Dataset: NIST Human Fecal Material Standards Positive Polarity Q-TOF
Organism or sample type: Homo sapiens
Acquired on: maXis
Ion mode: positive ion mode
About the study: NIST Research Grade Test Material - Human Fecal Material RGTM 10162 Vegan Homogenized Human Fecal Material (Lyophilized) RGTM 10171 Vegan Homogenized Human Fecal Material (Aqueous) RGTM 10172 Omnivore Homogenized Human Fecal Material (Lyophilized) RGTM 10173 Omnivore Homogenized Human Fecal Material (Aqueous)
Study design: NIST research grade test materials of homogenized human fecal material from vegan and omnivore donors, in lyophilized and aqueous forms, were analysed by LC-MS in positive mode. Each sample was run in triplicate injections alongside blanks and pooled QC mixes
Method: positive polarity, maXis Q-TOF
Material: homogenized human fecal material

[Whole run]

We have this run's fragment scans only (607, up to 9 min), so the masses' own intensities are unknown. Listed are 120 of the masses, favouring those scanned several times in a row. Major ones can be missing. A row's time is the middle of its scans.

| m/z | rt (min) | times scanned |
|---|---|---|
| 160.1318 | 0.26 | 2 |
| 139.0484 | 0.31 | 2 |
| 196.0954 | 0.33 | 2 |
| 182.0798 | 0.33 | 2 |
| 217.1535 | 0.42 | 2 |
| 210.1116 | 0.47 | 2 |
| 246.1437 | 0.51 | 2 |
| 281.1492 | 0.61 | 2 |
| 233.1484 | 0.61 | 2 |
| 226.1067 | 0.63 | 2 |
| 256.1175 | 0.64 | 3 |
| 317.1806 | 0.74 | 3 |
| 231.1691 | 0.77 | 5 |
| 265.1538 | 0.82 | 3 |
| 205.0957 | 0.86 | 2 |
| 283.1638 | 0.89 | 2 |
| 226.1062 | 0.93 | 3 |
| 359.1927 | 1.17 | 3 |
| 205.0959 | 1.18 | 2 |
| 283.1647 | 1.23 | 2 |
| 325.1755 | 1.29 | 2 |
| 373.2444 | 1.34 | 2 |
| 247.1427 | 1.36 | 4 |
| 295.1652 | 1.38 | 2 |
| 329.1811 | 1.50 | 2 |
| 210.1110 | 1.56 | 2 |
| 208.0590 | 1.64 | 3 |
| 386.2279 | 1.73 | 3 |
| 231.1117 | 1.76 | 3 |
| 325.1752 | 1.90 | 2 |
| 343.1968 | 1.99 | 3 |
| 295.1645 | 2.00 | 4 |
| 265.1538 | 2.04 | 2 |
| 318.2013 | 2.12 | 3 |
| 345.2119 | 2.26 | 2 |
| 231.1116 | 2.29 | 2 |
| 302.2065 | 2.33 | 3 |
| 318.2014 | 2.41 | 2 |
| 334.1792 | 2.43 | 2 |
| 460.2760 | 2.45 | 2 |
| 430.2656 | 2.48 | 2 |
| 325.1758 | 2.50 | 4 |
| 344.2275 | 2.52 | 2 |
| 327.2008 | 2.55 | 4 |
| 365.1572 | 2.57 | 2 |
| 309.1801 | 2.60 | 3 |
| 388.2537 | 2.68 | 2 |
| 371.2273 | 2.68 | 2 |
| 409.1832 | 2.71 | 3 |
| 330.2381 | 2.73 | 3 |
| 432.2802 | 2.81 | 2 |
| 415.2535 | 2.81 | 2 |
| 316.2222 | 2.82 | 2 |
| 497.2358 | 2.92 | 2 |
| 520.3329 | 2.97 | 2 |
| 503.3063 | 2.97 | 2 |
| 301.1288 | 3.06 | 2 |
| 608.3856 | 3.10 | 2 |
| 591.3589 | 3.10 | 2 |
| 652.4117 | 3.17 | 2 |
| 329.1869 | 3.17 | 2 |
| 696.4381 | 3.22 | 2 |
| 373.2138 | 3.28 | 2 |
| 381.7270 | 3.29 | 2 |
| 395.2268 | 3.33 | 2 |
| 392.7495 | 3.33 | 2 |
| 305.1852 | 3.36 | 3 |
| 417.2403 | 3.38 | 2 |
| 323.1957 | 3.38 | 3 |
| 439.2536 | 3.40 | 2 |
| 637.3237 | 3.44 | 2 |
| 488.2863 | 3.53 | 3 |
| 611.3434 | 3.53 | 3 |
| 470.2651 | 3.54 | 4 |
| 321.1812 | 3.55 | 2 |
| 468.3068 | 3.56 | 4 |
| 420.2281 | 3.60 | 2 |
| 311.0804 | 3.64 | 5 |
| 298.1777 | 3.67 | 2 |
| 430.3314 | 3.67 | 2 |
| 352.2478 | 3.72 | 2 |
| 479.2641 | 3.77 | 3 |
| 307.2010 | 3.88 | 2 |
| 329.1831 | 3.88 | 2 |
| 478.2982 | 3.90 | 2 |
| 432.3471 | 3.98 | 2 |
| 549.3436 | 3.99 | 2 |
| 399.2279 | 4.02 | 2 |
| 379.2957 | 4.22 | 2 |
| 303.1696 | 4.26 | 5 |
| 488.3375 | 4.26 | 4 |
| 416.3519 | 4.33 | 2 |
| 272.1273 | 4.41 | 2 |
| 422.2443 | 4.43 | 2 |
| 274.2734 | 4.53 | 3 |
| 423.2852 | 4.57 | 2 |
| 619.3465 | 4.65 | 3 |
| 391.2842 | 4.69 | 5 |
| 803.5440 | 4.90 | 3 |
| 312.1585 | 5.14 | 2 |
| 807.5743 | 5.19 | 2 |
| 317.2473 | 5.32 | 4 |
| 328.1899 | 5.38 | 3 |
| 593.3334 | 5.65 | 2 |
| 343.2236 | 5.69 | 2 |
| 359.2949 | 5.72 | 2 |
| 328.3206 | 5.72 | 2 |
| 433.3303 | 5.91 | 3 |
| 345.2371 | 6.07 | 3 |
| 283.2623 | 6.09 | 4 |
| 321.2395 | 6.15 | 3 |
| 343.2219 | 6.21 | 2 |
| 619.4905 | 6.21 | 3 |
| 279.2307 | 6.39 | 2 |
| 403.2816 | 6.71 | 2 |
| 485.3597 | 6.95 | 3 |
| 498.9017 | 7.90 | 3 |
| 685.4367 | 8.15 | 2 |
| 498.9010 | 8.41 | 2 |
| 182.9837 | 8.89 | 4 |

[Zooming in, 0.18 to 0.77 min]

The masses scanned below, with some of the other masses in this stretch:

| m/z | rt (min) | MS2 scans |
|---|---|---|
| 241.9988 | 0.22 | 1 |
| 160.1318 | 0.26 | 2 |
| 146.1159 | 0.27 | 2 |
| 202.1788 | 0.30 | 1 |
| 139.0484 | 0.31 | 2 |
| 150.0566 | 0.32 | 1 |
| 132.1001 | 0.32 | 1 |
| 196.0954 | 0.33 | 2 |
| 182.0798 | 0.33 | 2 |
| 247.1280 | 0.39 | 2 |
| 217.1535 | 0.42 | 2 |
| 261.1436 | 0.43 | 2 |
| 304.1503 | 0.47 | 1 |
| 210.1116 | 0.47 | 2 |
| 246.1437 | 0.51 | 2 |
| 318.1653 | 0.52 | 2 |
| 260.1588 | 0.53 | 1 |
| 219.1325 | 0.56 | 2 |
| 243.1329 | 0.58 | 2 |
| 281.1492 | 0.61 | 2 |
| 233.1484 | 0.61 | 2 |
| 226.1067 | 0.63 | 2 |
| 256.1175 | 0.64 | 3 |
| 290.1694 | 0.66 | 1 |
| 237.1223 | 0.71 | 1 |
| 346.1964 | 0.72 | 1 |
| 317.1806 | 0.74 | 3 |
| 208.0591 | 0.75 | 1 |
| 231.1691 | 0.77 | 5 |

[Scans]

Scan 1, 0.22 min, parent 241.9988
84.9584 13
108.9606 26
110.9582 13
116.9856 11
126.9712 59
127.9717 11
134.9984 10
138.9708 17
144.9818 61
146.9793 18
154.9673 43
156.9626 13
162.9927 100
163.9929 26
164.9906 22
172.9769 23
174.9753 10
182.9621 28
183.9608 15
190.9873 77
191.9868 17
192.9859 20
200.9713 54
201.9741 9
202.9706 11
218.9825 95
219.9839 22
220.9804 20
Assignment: Likely inorganic or metal-containing ion.

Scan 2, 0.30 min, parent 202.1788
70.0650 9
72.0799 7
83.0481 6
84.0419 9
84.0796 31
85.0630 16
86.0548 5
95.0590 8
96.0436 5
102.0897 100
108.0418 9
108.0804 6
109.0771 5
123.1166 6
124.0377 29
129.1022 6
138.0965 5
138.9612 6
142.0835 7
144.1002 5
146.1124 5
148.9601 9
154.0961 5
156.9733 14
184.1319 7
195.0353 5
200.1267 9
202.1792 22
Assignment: Ion C11H24NO2+, likely [M+H]+ of C11H23NO2; structure open.
Structure candidates for C11H23NO2 [M+H]+, most likely first:
  47% 4-Hydroxy-1-(2-hydroxyethyl)-2,2,6,6-tetramethylpiperidine, CC1(C)CC(O)CC(C)(C)N1CCO
  53% other
Peak formulas, by exact mass:
  70.0650 C4H8N+ (C7H16O2 lost)
  72.0799 C4H10N+ (C7H14O2 lost)
  83.0481 C5H7O+
  84.0419 C4H6NO+
  84.0796 C5H10N+ (C6H14O2 lost)
  85.0630 C5H9O+ (C6H15NO lost)
  102.0897 C5H12NO+ (C6H12O lost)
  108.0804 C7H10N+
  123.1166 C9H15+
  144.1002 C7H14NO2+ (C4H10 lost)
  202.1792 C11H24NO2+ precursor

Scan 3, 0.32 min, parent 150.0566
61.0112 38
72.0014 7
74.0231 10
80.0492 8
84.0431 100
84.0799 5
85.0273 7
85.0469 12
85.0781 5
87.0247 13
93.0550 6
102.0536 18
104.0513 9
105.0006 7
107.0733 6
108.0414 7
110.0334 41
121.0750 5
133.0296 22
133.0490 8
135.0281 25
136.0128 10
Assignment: Ion formula probably C5H12NO2S+. This scan alone may not settle the call.
Peak formulas, by exact mass:
  61.0112 C2H5S+ (C3H7NO2 lost)
  74.0231 C2H4NO2+ (C3H8S lost)
  80.0492 C5H6N+
  84.0431 C4H6NO+
  84.0799 C5H10N+ (H2O2S lost)
  85.0273 C4H5O2+
  87.0247 C4H7S+ (CH5NO2 lost)
  102.0536 C4H8NO2+ (CH4S lost)
  104.0513 C4H10NS+ (CH2O2 lost)
  105.0006 C3H5O2S+ (C2H7N lost)
  133.0296 C5H9O2S+ (NH3 lost)

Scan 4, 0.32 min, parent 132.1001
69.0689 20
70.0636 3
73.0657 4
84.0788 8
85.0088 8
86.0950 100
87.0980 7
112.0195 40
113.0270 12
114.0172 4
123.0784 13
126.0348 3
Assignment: Ion C6H14NO2+, likely [M+H]+ of C6H13NO2; structure open.
Structure candidates for C6H13NO2 [M+H]+, most likely first:
  14% Leucine, CC(C)CC(N)C(=O)O
  7% Isoleucine, CCC(C)C(N)C(=O)O
  6% Norleucine, CCCCC(N)C(=O)O
  73% other
Peak formulas, by exact mass:
  69.0689 C5H9+ (CH5NO2 lost)
  73.0657 C4H9O+ (C2H5NO lost)
  84.0788 C5H10N+ (CH4O2 lost)
  86.0950 C5H12N+ (CH2O2 lost)

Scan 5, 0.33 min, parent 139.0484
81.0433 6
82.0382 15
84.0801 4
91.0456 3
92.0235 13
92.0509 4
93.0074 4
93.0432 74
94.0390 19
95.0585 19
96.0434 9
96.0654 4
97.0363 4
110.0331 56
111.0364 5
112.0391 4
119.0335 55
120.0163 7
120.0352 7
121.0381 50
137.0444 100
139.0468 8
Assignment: Ion C6H7N2O2+, likely [M+H]+ of C6H6N2O2; structure open. Some main peaks are unassigned, so the spectrum may be mixed.

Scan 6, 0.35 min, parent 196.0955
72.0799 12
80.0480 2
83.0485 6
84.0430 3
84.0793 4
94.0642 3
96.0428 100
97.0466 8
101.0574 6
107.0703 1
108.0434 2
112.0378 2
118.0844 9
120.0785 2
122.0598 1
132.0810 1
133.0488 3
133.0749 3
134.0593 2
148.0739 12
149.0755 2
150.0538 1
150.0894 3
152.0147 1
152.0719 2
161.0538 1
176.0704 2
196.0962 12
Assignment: Composition C10H14NO3+; not identified further.
Peak formulas, by exact mass:
  72.0799 C4H10N+ (C6H4O3 lost)
  83.0485 C5H7O+ (C5H7NO2 lost)
  84.0793 C5H10N+ (C5H4O3 lost)
  96.0428 C5H6NO+ (C5H8O2 lost)
  101.0574 C5H9O2+ (C5H5NO lost)
  148.0739 C9H10NO+ (CH4O2 lost)
  196.0962 C10H14NO3+ precursor

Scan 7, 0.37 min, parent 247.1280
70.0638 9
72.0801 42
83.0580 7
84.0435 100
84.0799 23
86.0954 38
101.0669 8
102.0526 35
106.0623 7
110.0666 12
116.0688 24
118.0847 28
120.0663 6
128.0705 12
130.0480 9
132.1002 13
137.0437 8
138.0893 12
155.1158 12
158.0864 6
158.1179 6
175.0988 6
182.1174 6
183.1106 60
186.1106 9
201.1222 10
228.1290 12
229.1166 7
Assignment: Ion C10H19N2O5+, likely [M+H]+ of C10H18N2O5; structure open. Likely class: Carboxylic acids and derivatives.
Structure candidates for C10H18N2O5 [M+H]+, most likely first:
  46% H-glu-val-oh, CC(C)C(NC(=O)C(N)CCC(=O)O)C(=O)O
  6% gamma-glutamylvaline, CC(C)C(NC(=O)CCC(N)C(=O)O)C(=O)O
  48% other
Peak formulas, by exact mass:
  70.0638 C4H8N+ (C6H11NO5 lost)
  72.0801 C4H10N+ (C6H9NO5 lost)
  83.0580 C4H7N2+ (C6H12O5 lost)
  84.0435 C4H6NO+ (C6H13NO4 lost)
  84.0799 C5H10N+ (C5H9NO5 lost)
  86.0954 C5H12N+ (C5H7NO5 lost)
  102.0526 C4H8NO2+ (C6H11NO3 lost)
  106.0623 C7H8N+
  116.0688 C5H10NO2+ (C5H9NO3 lost)
  118.0847 C5H12NO2+ (C5H7NO3 lost)
  128.0705 C6H10NO2+ (C4H9NO3 lost)
  130.0480 C5H8NO3+ (C5H11NO2 lost)
  132.1002 C6H14NO2+ (C4H5NO3 lost)
  137.0437 C4H9O5+ (C6H10N2 lost)
  138.0893 C8H12NO+ (C2H7NO4 lost)
  155.1158 C8H15N2O+ (C2H4O4 lost)
  183.1106 C9H15N2O2+ (CH2O2 + H2O lost)
  186.1106 C9H16NO3+ (CH3NO2 lost)
  201.1222 C9H17N2O3+ (CH2O2 lost)
  229.1166 C10H17N2O4+ (H2O lost)

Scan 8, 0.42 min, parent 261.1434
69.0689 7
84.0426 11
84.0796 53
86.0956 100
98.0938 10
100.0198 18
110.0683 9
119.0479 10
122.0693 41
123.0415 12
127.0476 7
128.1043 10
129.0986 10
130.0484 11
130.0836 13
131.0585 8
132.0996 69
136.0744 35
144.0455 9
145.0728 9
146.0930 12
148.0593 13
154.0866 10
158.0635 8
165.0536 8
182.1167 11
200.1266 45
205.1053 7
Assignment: Ion C11H21N2O5+, likely [M+H]+ of C11H20N2O5; structure open. Likely class: Carboxylic acids and derivatives.
Peak formulas, by exact mass:
  69.0689 C5H9+ (C6H12N2O5 lost)
  84.0426 C4H6NO+ (C7H15NO4 lost)
  84.0796 C5H10N+ (C6H11NO5 lost)
  86.0956 C5H12N+ (C6H9NO5 lost)
  98.0938 C6H12N+ (C5H9NO5 lost)
  119.0479 C8H7O+
  123.0415 C7H7O2+
  127.0476 C5H7N2O2+ (C6H14O3 lost)
  128.1043 C7H14NO+ (C4H7NO4 lost)
  130.0484 C5H8NO3+ (C6H13NO2 lost)
  130.0836 C6H12NO2+ (C5H9NO3 lost)
  131.0585 C8H7N2+
  132.0996 C6H14NO2+ (C5H7NO3 lost)
  136.0744 C8H10NO+
  145.0728 C9H9N2+
  148.0593 C5H10NO4+ (C6H11NO lost)
  165.0536 C9H9O3+
  182.1167 C10H16NO2+ (CH5NO3 lost)
  200.1266 C10H18NO3+ (CH3NO2 lost)
  205.1053 C9H17O5+ (C2H4N2 lost)

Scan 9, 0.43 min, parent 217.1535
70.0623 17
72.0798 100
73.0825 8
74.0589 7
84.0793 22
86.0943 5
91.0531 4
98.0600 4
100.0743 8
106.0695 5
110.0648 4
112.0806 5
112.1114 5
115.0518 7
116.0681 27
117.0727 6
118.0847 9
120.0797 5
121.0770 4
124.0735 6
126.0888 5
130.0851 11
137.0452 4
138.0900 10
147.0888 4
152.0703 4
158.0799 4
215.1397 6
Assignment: Ion C10H21N2O3+, likely [M+H]+ of C10H20N2O3; structure open. Likely class: Carboxylic acids and derivatives.
Peak formulas, by exact mass:
  72.0798 C4H10N+ (C6H11NO3 lost)
  74.0589 C3H8NO+ (C7H13NO2 lost)
  84.0793 C5H10N+ (C5H11NO3 lost)
  86.0943 C5H12N+ (C5H9NO3 lost)
  91.0531 C7H7+
  98.0600 C5H8NO+ (C5H13NO2 lost)
  100.0743 C5H10NO+ (C5H11NO2 lost)
  112.1114 C7H14N+ (C3H7NO3 lost)
  115.0518 C9H7+
  116.0681 C5H10NO2+ (C5H11NO lost)
  118.0847 C5H12NO2+ (C5H9NO lost)
  120.0797 C8H10N+
  124.0735 C7H10NO+
  126.0888 C7H12NO+ (C3H9NO2 lost)
  130.0851 C6H12NO2+ (C4H9NO lost)
  138.0900 C8H12NO+
  147.0888 C9H11N2+
  158.0799 C7H12NO3+ (C3H9N lost)

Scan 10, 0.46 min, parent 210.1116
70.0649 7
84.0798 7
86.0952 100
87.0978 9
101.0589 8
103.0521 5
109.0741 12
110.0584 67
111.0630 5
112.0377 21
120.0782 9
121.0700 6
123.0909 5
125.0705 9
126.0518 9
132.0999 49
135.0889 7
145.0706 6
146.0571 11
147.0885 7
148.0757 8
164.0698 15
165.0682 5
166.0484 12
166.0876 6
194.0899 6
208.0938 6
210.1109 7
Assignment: Ion formula probably C11H16NO3+.
Peak formulas, by exact mass:
  70.0649 C4H8N+ (C7H8O3 lost)
  84.0798 C5H10N+ (C6H6O3 lost)
  86.0952 C5H12N+ (C6H4O3 lost)
  101.0589 C5H9O2+ (C6H7NO lost)
  103.0521 C8H7+ (C3H9NO3 lost)
  110.0584 C6H8NO+ (C5H8O2 lost)
  112.0377 C5H6NO2+ (C6H10O lost)
  120.0782 C8H10N+ (C3H6O3 lost)
  126.0518 C6H8NO2+ (C5H8O lost)
  146.0571 C9H8NO+
  148.0757 C9H10NO+ (C2H6O2 lost)
  164.0698 C9H10NO2+ (C2H6O lost)
  166.0484 C8H8NO3+ (C3H8 lost)
  210.1109 C11H16NO3+ precursor

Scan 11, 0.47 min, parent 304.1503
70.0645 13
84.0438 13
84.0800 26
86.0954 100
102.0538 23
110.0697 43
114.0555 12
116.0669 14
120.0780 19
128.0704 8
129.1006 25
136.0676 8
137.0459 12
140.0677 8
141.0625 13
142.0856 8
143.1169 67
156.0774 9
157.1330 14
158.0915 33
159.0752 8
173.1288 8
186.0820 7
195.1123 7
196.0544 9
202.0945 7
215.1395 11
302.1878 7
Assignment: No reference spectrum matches. Candidate ion formulas, none certain: C12H22N3O6+ 0.35. Losses from the precursor: C6H10O4 to 158.0915. Fragments with one fitting formula: 114.0555 C5H8NO2+, 102.0538 C4H8NO2+, 86.0954 C5H12N+, 84.0800 C5H10N+, 84.0438 C4H6NO+, 70.0645 C4H8N+. Often a marker: 86.0954 (leucine or isoleucine immonium), 84.0800 (lysine or pipecolate immonium); isomers are possible.

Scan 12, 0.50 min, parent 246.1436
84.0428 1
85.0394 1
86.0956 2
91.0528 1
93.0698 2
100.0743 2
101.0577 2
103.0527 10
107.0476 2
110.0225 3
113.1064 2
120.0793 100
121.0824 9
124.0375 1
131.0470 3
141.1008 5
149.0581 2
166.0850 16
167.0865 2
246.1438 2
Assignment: Ion C10H20N3O4+, likely [M+H]+ of C10H19N3O4; structure open. Likely class: Carboxylic acids and derivatives.
Structure candidates for C10H19N3O4 [M+H]+, most likely first:
  27% Asn-Leu, CC(C)CC(NC(=O)C(N)CC(N)=O)C(=O)O
  73% other
Peak formulas, by exact mass:
  103.0527 C8H7+
  120.0793 C8H10N+
  141.1008 C7H13N2O+ (C3H7NO3 lost)
  166.0850 C9H12NO2+
  246.1438 C10H20N3O4+ precursor

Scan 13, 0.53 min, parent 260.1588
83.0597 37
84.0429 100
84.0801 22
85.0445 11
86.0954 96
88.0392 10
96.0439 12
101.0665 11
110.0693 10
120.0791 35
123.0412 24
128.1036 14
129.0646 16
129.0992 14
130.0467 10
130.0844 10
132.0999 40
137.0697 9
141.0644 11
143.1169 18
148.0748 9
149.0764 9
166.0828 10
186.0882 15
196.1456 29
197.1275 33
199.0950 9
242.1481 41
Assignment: Ion C11H22N3O4+, likely [M+H]+ of C11H21N3O4; structure open. Likely class: Carboxylic acids and derivatives. This scan alone may not settle the call.
Peak formulas, by exact mass:
  83.0597 C4H7N2+ (C7H15NO4 lost)
  84.0429 C4H6NO+ (C7H16N2O3 lost)
  84.0801 C5H10N+ (C6H12N2O4 lost)
  86.0954 C5H12N+ (C6H10N2O4 lost)
  88.0392 C3H6NO2+ (C8H16N2O2 lost)
  96.0439 C5H6NO+ (C6H16N2O3 lost)
  110.0693 C5H8N3+ (C6H14O4 lost)
  120.0791 C8H10N+
  129.0646 C5H9N2O2+ (C6H13NO2 lost)
  129.0992 C6H13N2O+ (C5H9NO3 lost)
  130.0467 C5H8NO3+ (C6H14N2O lost)
  130.0844 C6H12NO2+ (C5H10N2O2 lost)
  132.0999 C6H14NO2+ (C5H8N2O2 lost)
  137.0697 C7H9N2O+
  141.0644 C6H9N2O2+ (C5H13NO2 lost)
  143.1169 C7H15N2O+ (C4H7NO3 lost)
  148.0748 C9H10NO+
  166.0828 C9H12NO2+
  197.1275 C10H17N2O2+ (CH5NO2 lost)
  199.0950 C10H15O4+ (CH7N3 lost)
  242.1481 C11H20N3O3+ (H2O lost)

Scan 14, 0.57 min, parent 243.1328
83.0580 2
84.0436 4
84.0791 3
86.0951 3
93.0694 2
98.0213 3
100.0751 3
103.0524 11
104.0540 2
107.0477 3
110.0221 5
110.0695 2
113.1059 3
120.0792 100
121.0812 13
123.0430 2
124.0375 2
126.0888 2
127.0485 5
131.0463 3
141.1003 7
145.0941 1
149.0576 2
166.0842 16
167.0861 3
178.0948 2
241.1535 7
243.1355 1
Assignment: Composition C11H19N2O4+; not identified further.
Peak formulas, by exact mass:
  103.0524 C8H7+
  110.0221 C5H4NO2+ (C6H15NO2 lost)
  120.0792 C8H10N+ (C3H9NO4 lost)
  127.0485 C5H7N2O2+ (C6H12O2 lost)
  141.1003 C7H13N2O+ (C4H6O3 lost)
  166.0842 C9H12NO2+ (C2H7NO2 lost)

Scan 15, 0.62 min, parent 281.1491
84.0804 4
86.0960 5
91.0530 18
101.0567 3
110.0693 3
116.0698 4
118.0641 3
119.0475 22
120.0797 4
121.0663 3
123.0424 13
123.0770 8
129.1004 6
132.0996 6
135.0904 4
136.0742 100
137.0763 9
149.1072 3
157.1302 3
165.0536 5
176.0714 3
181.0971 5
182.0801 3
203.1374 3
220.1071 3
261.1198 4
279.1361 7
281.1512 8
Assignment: [M+H]+ of C14H20N2O4; a weak lead is Tyrosyl-Valine, CC(C)C(NC(=O)C(N)Cc1ccc(O)cc1)C(=O)O or something close to it. Likely class: Carboxylic acids and derivatives.
Peak formulas, by exact mass:
  84.0804 C5H10N+ (C9H11NO4 lost)
  86.0960 C5H12N+ (C9H9NO4 lost)
  91.0530 C7H7+ (C7H14N2O4 lost)
  116.0698 C5H10NO2+ (C9H11NO2 lost)
  119.0475 C8H7O+ (C6H14N2O3 lost)
  120.0797 C8H10N+ (C6H11NO4 lost)
  123.0424 C7H7O2+ (C7H14N2O2 lost)
  129.1004 C6H13N2O+ (C8H8O3 lost)
  132.0996 C6H14NO2+ (C8H7NO2 lost)
  135.0904 C8H11N2+ (C6H10O4 lost)
  136.0742 C8H10NO+ (C6H11NO3 lost)
  165.0536 C9H9O3+ (C5H12N2O lost)
  181.0971 C9H13N2O2+ (C5H8O2 lost)

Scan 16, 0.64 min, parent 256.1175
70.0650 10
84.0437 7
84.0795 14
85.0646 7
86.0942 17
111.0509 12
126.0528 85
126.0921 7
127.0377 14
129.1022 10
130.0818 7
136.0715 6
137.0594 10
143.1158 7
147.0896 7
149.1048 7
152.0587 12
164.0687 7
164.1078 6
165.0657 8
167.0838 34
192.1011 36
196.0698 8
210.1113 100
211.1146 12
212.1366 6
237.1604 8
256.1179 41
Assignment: Ion formula probably C12H18NO5+.
Peak formulas, by exact mass:
  70.0650 C4H8N+ (C8H10O5 lost)
  84.0437 C4H6NO+ (C8H12O4 lost)
  84.0795 C5H10N+ (C7H8O5 lost)
  85.0646 C5H9O+ (C7H9NO4 lost)
  86.0942 C5H12N+ (C7H6O5 lost)
  126.0528 C6H8NO2+ (C6H10O3 lost)
  127.0377 C6H7O3+ (C6H11NO2 lost)
  137.0594 C8H9O2+ (C4H9NO3 lost)
  164.0687 C9H10NO2+ (C3H8O3 lost)
  192.1011 C11H14NO2+ (CH2O2 + H2O lost)
  210.1113 C11H16NO3+ (CH2O2 lost)
  256.1179 C12H18NO5+ precursor

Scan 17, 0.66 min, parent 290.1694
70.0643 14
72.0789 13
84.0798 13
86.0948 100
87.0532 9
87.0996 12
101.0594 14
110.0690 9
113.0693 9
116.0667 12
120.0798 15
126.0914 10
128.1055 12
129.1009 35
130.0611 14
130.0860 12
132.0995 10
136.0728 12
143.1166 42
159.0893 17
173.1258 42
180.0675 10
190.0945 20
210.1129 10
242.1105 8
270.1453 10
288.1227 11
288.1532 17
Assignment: Ion C12H24N3O5+, likely [M+H]+ of C12H23N3O5; structure open. This scan alone may not settle the call.
Peak formulas, by exact mass:
  70.0643 C4H8N+
  72.0789 C4H10N+
  84.0798 C5H10N+
  86.0948 C5H12N+
  87.0532 C3H7N2O+
  101.0594 C5H9O2+ (C7H15N3O3 lost)
  110.0690 C5H8N3+ (C7H16O5 lost)
  113.0693 C5H9N2O+ (C7H15NO4 lost)
  120.0798 C8H10N+
  126.0914 C7H12NO+ (C5H12N2O4 lost)
  128.1055 C7H14NO+ (C5H10N2O4 lost)
  129.1009 C6H13N2O+ (C6H11NO4 lost)
  130.0860 C6H12NO2+ (C6H12N2O3 lost)
  132.0995 C6H14NO2+ (C6H10N2O3 lost)
  136.0728 C8H10NO+
  143.1166 C7H15N2O+ (C5H9NO4 lost)
  159.0893 C10H11N2+
  173.1258 C8H17N2O2+ (C4H7NO3 lost)
  190.0945 C10H12N3O+
  242.1105 C10H16N3O4+

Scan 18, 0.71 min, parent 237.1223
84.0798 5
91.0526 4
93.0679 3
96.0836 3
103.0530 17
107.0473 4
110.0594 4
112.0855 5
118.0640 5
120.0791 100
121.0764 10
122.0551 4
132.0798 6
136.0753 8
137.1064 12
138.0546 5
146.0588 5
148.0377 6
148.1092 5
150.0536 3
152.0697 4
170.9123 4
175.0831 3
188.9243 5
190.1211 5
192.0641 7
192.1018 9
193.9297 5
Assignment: Ion C12H17N2O3+, likely [M+H]+ of C12H16N2O3; structure open.
Peak formulas, by exact mass:
  84.0798 C5H10N+ (C7H7NO3 lost)
  91.0526 C7H7+ (C5H10N2O3 lost)
  103.0530 C8H7+ (C4H10N2O3 lost)
  110.0594 C6H8NO+ (C6H9NO2 lost)
  118.0640 C8H8N+ (C4H9NO3 lost)
  120.0791 C8H10N+ (C4H7NO3 lost)
  121.0764 C7H9N2+ (C5H8O3 lost)
  132.0798 C9H10N+ (C3H7NO3 lost)
  136.0753 C8H10NO+ (C4H7NO2 lost)
  137.1064 C8H13N2+ (C4H4O3 lost)
  138.0546 C7H8NO2+ (C5H9NO lost)
  146.0588 C9H8NO+ (C3H9NO2 lost)
  148.0377 C8H6NO2+ (C4H11NO lost)
  148.1092 C10H14N+ (C2H3NO3 lost)
  192.0641 C10H10NO3+ (C2H7N lost)
  192.1018 C11H14NO2+ (CH3NO lost)

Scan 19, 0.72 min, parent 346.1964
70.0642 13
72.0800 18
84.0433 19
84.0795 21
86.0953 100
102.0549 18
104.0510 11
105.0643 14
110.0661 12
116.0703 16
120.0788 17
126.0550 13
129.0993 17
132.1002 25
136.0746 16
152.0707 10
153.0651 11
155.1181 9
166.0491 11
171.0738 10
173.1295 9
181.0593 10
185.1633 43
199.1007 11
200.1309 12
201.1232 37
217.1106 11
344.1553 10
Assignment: Ion formula probably C15H28N3O6+.
Structure candidates for C15H27N3O6 [M+H]+, most likely first:
  12% Leu-Val-Asp, CC(C)CC(N)C(=O)NC(C(=O)NC(CC(=O)O)C(=O)O)C(C)C
  9% Asp-Ile-Val, CCC(C)C(NC(=O)C(N)CC(=O)O)C(=O)NC(C(=O)O)C(C)C
  8% Ile-Val-Asp, CCC(C)C(N)C(=O)NC(C(=O)NC(CC(=O)O)C(=O)O)C(C)C
  6% Leu-Asp-Val, CC(C)CC(N)C(=O)NC(CC(=O)O)C(=O)NC(C(=O)O)C(C)C
  4% CCCC(N)C(=O)NC(CC(C)C)C(=O)NC(CC(=O)O)C(=O)O (in silico)
  61% other
Peak formulas, by exact mass:
  70.0642 C4H8N+
  72.0800 C4H10N+
  84.0433 C4H6NO+
  84.0795 C5H10N+
  86.0953 C5H12N+
  102.0549 C4H8NO2+
  105.0643 C3H9N2O2+
  116.0703 C5H10NO2+
  120.0788 C8H10N+
  126.0550 C6H8NO2+
  129.0993 C6H13N2O+
  132.1002 C6H14NO2+
  136.0746 C8H10NO+
  152.0707 C8H10NO2+ (C7H18N2O4 lost)
  153.0651 C7H9N2O2+ (C8H19NO4 lost)
  166.0491 C8H8NO3+
  171.0738 C7H11N2O3+ (C8H17NO3 lost)
  173.1295 C13H17+
  181.0593 C8H9N2O3+
  185.1633 C10H21N2O+ (C5H7NO5 lost)

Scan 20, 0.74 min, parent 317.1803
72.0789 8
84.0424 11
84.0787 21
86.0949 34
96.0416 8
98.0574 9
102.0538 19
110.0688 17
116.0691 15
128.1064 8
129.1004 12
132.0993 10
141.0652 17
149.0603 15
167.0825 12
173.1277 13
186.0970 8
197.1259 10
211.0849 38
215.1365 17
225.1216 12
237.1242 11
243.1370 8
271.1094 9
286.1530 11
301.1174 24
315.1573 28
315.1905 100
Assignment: Composition C13H25N4O5+; not identified further. This scan alone may not settle the call.

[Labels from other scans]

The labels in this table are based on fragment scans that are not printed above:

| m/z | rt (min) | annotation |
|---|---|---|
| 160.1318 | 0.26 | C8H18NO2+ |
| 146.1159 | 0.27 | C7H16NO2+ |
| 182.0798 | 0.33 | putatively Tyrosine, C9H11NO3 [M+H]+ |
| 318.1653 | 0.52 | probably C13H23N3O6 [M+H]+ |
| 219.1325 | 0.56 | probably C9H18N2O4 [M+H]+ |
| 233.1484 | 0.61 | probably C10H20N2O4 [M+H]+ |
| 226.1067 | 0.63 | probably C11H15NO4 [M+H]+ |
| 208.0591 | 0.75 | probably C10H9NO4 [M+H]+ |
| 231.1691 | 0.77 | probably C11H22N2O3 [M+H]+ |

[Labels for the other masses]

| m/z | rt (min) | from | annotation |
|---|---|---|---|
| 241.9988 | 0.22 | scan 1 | probably an inorganic or metal-containing ion |
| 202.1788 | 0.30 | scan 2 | probably C11H23NO2 [M+H]+ |
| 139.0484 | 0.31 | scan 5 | probably C6H6N2O2 [M+H]+ (the spectrum may be mixed) |
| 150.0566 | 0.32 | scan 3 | tentatively C5H12NO2S+ |
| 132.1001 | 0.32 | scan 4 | probably C6H13NO2 [M+H]+ |
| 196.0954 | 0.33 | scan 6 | C10H14NO3+ |
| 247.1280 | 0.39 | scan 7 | probably C10H18N2O5 [M+H]+ |
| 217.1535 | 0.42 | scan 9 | probably C10H20N2O3 [M+H]+ |
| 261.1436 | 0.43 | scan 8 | probably C11H20N2O5 [M+H]+ |
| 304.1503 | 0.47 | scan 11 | not assigned |
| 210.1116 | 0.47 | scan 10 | tentatively C11H16NO3+ |
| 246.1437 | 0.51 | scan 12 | probably C10H19N3O4 [M+H]+ |
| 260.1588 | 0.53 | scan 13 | probably C11H21N3O4 [M+H]+ |
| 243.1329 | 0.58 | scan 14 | C11H19N2O4+ |
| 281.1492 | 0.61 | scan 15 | tentatively Tyrosyl-Valine or an isomer, C14H20N2O4 [M+H]+ |
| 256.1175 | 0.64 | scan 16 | tentatively C12H18NO5+ |
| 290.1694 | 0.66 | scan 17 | probably C12H23N3O5 [M+H]+ |
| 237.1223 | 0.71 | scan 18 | probably C12H16N2O3 [M+H]+ |
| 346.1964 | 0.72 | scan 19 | tentatively C15H28N3O6+ |
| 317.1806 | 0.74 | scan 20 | probably C13H25N4O5+ |